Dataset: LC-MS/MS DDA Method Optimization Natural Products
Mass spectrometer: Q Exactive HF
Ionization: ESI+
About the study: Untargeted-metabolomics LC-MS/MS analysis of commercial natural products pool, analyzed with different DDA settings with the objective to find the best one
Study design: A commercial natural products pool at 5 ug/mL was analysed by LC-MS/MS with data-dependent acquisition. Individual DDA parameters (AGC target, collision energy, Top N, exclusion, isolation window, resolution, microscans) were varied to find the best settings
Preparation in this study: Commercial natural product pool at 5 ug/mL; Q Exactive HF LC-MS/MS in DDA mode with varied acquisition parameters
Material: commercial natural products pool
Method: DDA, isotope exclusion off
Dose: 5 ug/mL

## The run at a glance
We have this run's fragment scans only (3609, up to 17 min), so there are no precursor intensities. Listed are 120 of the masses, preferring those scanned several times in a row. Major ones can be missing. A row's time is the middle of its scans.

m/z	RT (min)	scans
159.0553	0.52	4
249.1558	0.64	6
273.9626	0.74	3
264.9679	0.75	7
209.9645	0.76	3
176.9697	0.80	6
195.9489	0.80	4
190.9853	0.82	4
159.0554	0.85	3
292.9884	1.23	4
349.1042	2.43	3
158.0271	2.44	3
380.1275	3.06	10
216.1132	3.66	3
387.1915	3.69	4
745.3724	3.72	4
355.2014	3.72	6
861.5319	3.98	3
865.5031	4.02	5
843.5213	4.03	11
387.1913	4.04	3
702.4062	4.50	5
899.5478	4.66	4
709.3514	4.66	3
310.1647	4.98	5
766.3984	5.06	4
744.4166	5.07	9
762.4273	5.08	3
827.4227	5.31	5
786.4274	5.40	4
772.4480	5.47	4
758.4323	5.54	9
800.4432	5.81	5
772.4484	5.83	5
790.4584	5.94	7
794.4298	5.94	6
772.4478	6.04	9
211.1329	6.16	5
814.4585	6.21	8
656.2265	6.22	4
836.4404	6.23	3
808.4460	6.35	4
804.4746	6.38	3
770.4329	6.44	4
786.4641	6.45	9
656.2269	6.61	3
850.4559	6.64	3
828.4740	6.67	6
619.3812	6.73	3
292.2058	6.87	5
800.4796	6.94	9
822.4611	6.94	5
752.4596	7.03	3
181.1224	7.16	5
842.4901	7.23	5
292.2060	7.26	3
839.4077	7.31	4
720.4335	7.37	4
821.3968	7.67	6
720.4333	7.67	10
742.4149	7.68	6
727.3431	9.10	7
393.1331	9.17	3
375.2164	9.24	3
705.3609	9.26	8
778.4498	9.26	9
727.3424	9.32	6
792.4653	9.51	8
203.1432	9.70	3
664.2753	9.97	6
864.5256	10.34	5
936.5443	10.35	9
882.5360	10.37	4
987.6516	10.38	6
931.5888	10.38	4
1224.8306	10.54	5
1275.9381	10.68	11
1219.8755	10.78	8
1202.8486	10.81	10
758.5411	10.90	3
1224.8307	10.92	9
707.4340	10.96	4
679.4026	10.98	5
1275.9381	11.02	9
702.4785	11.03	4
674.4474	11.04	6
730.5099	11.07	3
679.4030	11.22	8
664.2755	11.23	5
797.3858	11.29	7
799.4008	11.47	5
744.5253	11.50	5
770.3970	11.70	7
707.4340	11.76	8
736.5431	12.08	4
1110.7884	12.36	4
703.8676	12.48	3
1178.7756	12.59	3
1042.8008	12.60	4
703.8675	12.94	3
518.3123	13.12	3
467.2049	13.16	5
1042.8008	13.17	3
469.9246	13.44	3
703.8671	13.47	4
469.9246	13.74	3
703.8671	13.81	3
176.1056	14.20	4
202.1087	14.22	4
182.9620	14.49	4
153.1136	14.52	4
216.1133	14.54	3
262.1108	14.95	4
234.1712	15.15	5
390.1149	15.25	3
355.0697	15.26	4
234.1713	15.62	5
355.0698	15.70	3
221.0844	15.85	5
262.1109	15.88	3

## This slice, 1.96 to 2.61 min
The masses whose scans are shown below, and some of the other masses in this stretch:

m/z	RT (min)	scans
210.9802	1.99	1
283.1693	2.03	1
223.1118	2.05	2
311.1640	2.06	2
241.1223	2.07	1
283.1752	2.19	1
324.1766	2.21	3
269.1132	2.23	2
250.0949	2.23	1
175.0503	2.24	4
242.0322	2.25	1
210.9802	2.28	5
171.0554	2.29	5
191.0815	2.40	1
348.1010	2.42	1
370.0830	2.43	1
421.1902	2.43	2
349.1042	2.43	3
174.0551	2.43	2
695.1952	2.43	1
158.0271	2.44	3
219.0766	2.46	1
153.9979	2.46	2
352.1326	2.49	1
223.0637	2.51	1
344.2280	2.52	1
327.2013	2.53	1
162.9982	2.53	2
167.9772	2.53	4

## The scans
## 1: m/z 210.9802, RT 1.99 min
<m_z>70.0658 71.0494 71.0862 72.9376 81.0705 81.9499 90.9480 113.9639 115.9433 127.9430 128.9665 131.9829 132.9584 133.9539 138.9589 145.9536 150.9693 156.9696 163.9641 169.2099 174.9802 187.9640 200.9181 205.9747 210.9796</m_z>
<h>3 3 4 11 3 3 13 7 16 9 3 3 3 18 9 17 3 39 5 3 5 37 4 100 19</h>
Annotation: Reads as inorganic or metal-containing ion. Estimated probability 0.80.

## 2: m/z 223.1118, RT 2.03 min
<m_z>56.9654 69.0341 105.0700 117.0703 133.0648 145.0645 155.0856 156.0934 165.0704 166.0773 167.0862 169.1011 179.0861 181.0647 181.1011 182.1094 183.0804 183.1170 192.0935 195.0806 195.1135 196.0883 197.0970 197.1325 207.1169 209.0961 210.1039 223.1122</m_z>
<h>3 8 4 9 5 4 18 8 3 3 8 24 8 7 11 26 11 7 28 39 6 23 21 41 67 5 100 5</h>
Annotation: Best ion formula, uncertain: C16H15O+. Estimated probability 0.76.
Peak formulas, by exact mass: 223.1122 C16H15O+ precursor | 210.1039 C15H14O+• | 209.0961 C15H13O+ (loss of CH2) | 197.0970 C14H13O+ (loss of C2H2) | 196.0883 C14H12O+• | 195.0806 C14H11O+ (loss of C2H4) | 192.0935 C15H12+• | 183.0804 C13H11O+ (loss of C3H4) | 182.1094 C14H14+• | 181.1011 C14H13+ (loss of C2H2O) | 181.0647 C13H9O+ (loss of C3H6) | 179.0861 C14H11+ (loss of C2H4O) | 169.1011 C13H13+ (loss of C3H2O) | 167.0862 C13H11+ (loss of C3H4O) | 155.0856 C12H11+ (loss of C4H4O) | 145.0645 C10H9O+ (loss of C6H6) | 133.0648 C9H9O+ (loss of C7H6) | 117.0703 C9H9+ (loss of C7H6O) | 69.0341 C4H5O+ (loss of C12H10)

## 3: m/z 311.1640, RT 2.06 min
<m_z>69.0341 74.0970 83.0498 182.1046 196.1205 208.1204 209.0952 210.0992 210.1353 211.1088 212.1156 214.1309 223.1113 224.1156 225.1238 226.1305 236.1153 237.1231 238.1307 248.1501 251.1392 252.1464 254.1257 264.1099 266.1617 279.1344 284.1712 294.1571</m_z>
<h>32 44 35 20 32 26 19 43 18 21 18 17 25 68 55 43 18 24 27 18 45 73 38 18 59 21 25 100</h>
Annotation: The ion is C20H23O3+. A better scan would help confirm this. Much of the strong signal is not assigned to this ion.

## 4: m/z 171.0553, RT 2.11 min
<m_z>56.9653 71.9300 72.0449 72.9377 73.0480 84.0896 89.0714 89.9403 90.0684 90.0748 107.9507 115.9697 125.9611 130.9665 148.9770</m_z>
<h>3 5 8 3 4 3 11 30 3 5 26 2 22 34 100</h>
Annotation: By mass alone: 89.0714 C3H9N2O+.

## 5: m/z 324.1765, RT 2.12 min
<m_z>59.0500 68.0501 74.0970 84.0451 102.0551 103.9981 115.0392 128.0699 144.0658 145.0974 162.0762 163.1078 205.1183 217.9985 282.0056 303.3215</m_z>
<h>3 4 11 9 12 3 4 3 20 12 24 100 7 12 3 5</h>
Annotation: C12H26N3O7+; most likely C12H25N3O7 as [M+H]+. No structure assigned. Estimated probability 0.97. Class: Organooxygen compounds.
Possible structures for C12H25N3O7 [M+H]+ (probability): 4-O-(6-Amino-6-deoxy-glucopyranosyl)-2-deoxy-streptamine, NCC1OC(OC2C(N)CC(N)C(O)C2O)C(O)C(O)C1O: 0.27 | Paromamine, NC1CC(N)C(OC2OC(CO)C(O)C(O)C2N)C(O)C1O: 0.21 | Tobramycin, fragment AB or degraded, NC1CC(N)C(OC2OC(CO)C(O)C(N)C2O)C(O)C1O: 0.10 | other: 0.42
Peak formulas, by exact mass: 205.1183 C8H17N2O4+ (loss of C4H9NO3) | 163.1078 C6H15N2O3+ (loss of C6H11NO4) | 162.0762 C6H12NO4+ (loss of C6H14N2O3) | 145.0974 C6H13N2O2+ (loss of C6H13NO5) | 144.0658 C6H10NO3+ (loss of C6H16N2O4) | 115.0392 C5H7O3+ | 102.0551 C4H8NO2+ | 84.0451 C4H6NO+ | 74.0970 C4H12N+ | 68.0501 C4H6N+

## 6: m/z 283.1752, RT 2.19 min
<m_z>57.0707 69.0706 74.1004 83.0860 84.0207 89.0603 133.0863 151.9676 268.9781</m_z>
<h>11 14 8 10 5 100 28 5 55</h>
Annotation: Likely Hexaethylene glycol, OCCOCCOCCOCCOCCOCCO (C12H26O7, [M+H]+). Estimated probability 0.88. Class: Organooxygen compounds.
Possible structures for C12H26O7 [M+H]+ (probability): Hexaethylene glycol, OCCOCCOCCOCCOCCOCCO: 0.88 | other: 0.12
Peak formulas, by exact mass: 133.0863 C6H13O3+ (loss of C6H14O4) | 89.0603 C4H9O2+ (loss of C8H18O5) | 83.0860 C6H11+ | 69.0706 C5H9+ | 57.0707 C4H9+

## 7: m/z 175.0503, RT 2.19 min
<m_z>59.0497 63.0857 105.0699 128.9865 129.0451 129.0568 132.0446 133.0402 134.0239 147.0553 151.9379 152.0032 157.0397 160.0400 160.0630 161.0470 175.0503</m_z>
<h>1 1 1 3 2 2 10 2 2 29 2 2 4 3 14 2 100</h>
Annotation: Likely Toluene diisocyanate, Cc1ccc(N=C=O)cc1N=C=O (C9H6N2O2, [M+H]+). Estimated probability 0.73.
Possible structures for C9H6N2O2 [M+H]+ (probability): Toluene diisocyanate, Cc1ccc(N=C=O)cc1N=C=O: 0.73 | toluene 2,6-diisocyanate, Cc1c(N=C=O)cccc1N=C=O: 0.11 | other: 0.16
Peak formulas, by exact mass: 175.0503 C9H7N2O2+ precursor | 157.0397 C9H5N2O+ (loss of H2O) | 147.0553 C8H7N2O+ (loss of CO) | 134.0239 C7H4NO2+ (loss of C2H3N) | 133.0402 C7H5N2O+ (loss of C2H2O) | 132.0446 C8H6NO+ (loss of HNCO) | 129.0451 C8H5N2+ (loss of CH2O2)

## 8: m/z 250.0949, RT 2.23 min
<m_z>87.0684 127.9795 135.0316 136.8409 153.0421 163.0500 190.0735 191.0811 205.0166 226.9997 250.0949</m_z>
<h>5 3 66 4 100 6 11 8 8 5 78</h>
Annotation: Reads as calcium adduct ion (CaC6H18N4O4+). Estimated probability 0.62.

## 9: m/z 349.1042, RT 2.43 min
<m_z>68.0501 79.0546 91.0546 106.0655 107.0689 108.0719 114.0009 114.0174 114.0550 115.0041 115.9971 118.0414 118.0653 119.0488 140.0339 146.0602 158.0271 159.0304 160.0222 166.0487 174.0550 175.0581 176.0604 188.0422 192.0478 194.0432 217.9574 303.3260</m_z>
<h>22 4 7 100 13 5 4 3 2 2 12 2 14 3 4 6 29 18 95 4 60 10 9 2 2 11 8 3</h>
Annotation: By mass alone: 118.0653 C8H8N+, 106.0655 C7H8N+, 91.0546 C7H7+. Tentative formulas, best first: C17H21N2O2S2+, score 0.14.

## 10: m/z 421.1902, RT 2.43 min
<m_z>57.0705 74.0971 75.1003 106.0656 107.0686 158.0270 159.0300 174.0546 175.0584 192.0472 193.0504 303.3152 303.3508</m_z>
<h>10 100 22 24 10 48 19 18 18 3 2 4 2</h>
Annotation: Best ion formula, uncertain: C20H29N4O4S+. Estimated probability 0.51.
Peak formulas, by exact mass: 175.0584 C11H11S+ | 174.0546 C10H8NO2+ | 158.0270 C6H8NO2S+ | 106.0656 C7H8N+ | 74.0971 C4H12N+ | 57.0705 C4H9+

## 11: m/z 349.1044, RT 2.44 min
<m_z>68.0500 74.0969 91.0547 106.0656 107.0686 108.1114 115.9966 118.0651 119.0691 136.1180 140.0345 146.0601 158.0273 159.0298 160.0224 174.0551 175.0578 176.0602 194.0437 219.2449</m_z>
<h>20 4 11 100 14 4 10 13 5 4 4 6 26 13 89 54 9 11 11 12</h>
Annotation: Best ion formula, uncertain: C16H18N3O4S+. The selected precursor is its M+1 isotope peak. Estimated probability 0.73.

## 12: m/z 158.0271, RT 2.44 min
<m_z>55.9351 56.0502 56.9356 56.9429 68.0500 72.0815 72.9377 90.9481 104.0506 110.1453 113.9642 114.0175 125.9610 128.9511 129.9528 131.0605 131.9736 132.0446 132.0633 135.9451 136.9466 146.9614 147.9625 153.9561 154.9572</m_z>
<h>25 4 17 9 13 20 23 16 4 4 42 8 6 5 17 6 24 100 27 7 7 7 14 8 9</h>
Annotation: Best ion formula, uncertain: C6H8NO2S+. Much of the strong signal is not assigned to this ion.

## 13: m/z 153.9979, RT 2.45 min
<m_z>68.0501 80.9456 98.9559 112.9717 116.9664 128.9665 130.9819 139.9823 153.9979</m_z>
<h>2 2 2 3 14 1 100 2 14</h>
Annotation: Reads as inorganic or metal-containing ion. Estimated probability 0.80.

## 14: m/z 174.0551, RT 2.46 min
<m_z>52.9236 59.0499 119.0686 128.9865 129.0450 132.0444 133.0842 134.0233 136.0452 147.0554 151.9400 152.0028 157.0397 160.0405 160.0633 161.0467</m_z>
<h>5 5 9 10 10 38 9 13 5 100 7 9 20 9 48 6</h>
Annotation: Best ion formula, uncertain: C10H8NO2+. A better scan would help confirm this. Much of the strong signal is not assigned to this ion.

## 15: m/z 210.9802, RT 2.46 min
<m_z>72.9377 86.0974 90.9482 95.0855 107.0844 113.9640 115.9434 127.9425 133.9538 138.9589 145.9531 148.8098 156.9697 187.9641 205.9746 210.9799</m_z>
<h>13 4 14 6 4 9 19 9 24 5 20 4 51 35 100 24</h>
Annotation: Reads as inorganic or metal-containing ion. Estimated probability 0.80.

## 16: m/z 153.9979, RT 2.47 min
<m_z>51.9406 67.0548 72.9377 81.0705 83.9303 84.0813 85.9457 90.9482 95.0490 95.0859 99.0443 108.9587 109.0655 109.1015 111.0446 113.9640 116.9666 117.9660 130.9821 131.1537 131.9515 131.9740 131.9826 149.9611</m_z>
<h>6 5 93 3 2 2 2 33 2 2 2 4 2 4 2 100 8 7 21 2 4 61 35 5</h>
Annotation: Reads as inorganic or metal-containing ion. Estimated probability 0.80.

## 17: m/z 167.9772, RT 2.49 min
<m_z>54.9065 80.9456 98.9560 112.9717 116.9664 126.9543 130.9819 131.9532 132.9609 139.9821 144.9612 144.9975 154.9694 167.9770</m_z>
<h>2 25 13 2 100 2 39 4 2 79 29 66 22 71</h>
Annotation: Reads as inorganic or metal-containing ion. Estimated probability 0.80.

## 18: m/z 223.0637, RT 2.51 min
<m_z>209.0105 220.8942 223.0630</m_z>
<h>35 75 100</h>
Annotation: Reads as metal adduct ion. A better scan would help confirm this. Estimated probability 0.82.

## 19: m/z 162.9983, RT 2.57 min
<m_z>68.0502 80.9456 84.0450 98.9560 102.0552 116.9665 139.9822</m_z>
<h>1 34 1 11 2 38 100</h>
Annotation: Reads as inorganic or metal-containing ion. Estimated probability 0.80.

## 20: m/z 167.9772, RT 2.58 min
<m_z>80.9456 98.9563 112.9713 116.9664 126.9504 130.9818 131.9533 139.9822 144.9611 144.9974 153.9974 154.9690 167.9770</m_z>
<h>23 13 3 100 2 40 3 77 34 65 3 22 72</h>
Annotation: Reads as inorganic or metal-containing ion. Estimated probability 0.80.

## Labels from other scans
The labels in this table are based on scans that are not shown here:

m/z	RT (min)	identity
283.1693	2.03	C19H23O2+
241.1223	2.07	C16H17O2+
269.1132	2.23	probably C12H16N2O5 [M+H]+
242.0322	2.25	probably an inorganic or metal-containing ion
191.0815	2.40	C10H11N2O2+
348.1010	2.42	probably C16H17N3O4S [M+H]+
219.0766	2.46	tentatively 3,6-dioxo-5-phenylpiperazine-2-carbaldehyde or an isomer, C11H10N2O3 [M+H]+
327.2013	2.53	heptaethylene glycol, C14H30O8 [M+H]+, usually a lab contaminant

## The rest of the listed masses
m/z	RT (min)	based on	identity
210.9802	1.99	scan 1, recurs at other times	probably an inorganic or metal-containing ion (perhaps background, or a peak's tail)
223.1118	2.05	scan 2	tentatively C16H15O+
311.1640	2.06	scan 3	probably C20H23O3+ (the spectrum may be mixed)
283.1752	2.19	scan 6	likely Hexaethylene glycol, C12H26O7 [M+H]+, usually a lab contaminant
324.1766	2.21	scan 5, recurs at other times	probably C12H25N3O7 [M+H]+ (perhaps background, or a peak's tail)
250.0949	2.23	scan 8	probably a calcium adduct ion
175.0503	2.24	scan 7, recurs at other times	likely Toluene diisocyanate, C9H6N2O2 [M+H]+, usually a lab contaminant (perhaps background, or a peak's tail)
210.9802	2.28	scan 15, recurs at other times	probably an inorganic or metal-containing ion (perhaps background, or a peak's tail)
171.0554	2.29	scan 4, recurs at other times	no label (perhaps background, or a peak's tail)
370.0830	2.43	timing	probably [M+Na]+ of the molecule that gives 348.1010 (C16H17N3O4S)
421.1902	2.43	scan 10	tentatively C20H29N4O4S+
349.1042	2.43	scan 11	perhaps an isotope peak of C16H18N3O4S+
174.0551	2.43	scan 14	tentatively C10H8NO2+ (the spectrum may be mixed)
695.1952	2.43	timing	probably [2M+H]+ of the molecule that gives 348.1010 (C16H17N3O4S)
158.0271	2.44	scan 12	tentatively C6H8NO2S+ (the spectrum may be mixed)
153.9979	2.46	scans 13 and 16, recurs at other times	probably an inorganic or metal-containing ion (perhaps background, or a peak's tail)
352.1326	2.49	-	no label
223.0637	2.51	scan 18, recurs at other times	probably a metal adduct ion (perhaps background, or a peak's tail)
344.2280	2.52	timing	probably [M+NH4]+ of the molecule that gives 327.2013 (heptaethylene glycol), usually a lab contaminant
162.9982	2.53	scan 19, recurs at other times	probably an inorganic or metal-containing ion (perhaps background, or a peak's tail)
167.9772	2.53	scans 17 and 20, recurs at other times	probably an inorganic or metal-containing ion (perhaps background, or a peak's tail)

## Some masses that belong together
- At 2.42 min, 3 masses probably come from one molecule, C16H17N3O4S: 348.1010 [M+H]+, 370.0830 [M+Na]+ and 695.1952 [2M+H]+.
- At 2.53 min, 2 masses probably come from one molecule, heptaethylene glycol (C14H30O8), usually a lab contaminant: 327.2013 [M+H]+ and 344.2280 [M+NH4]+.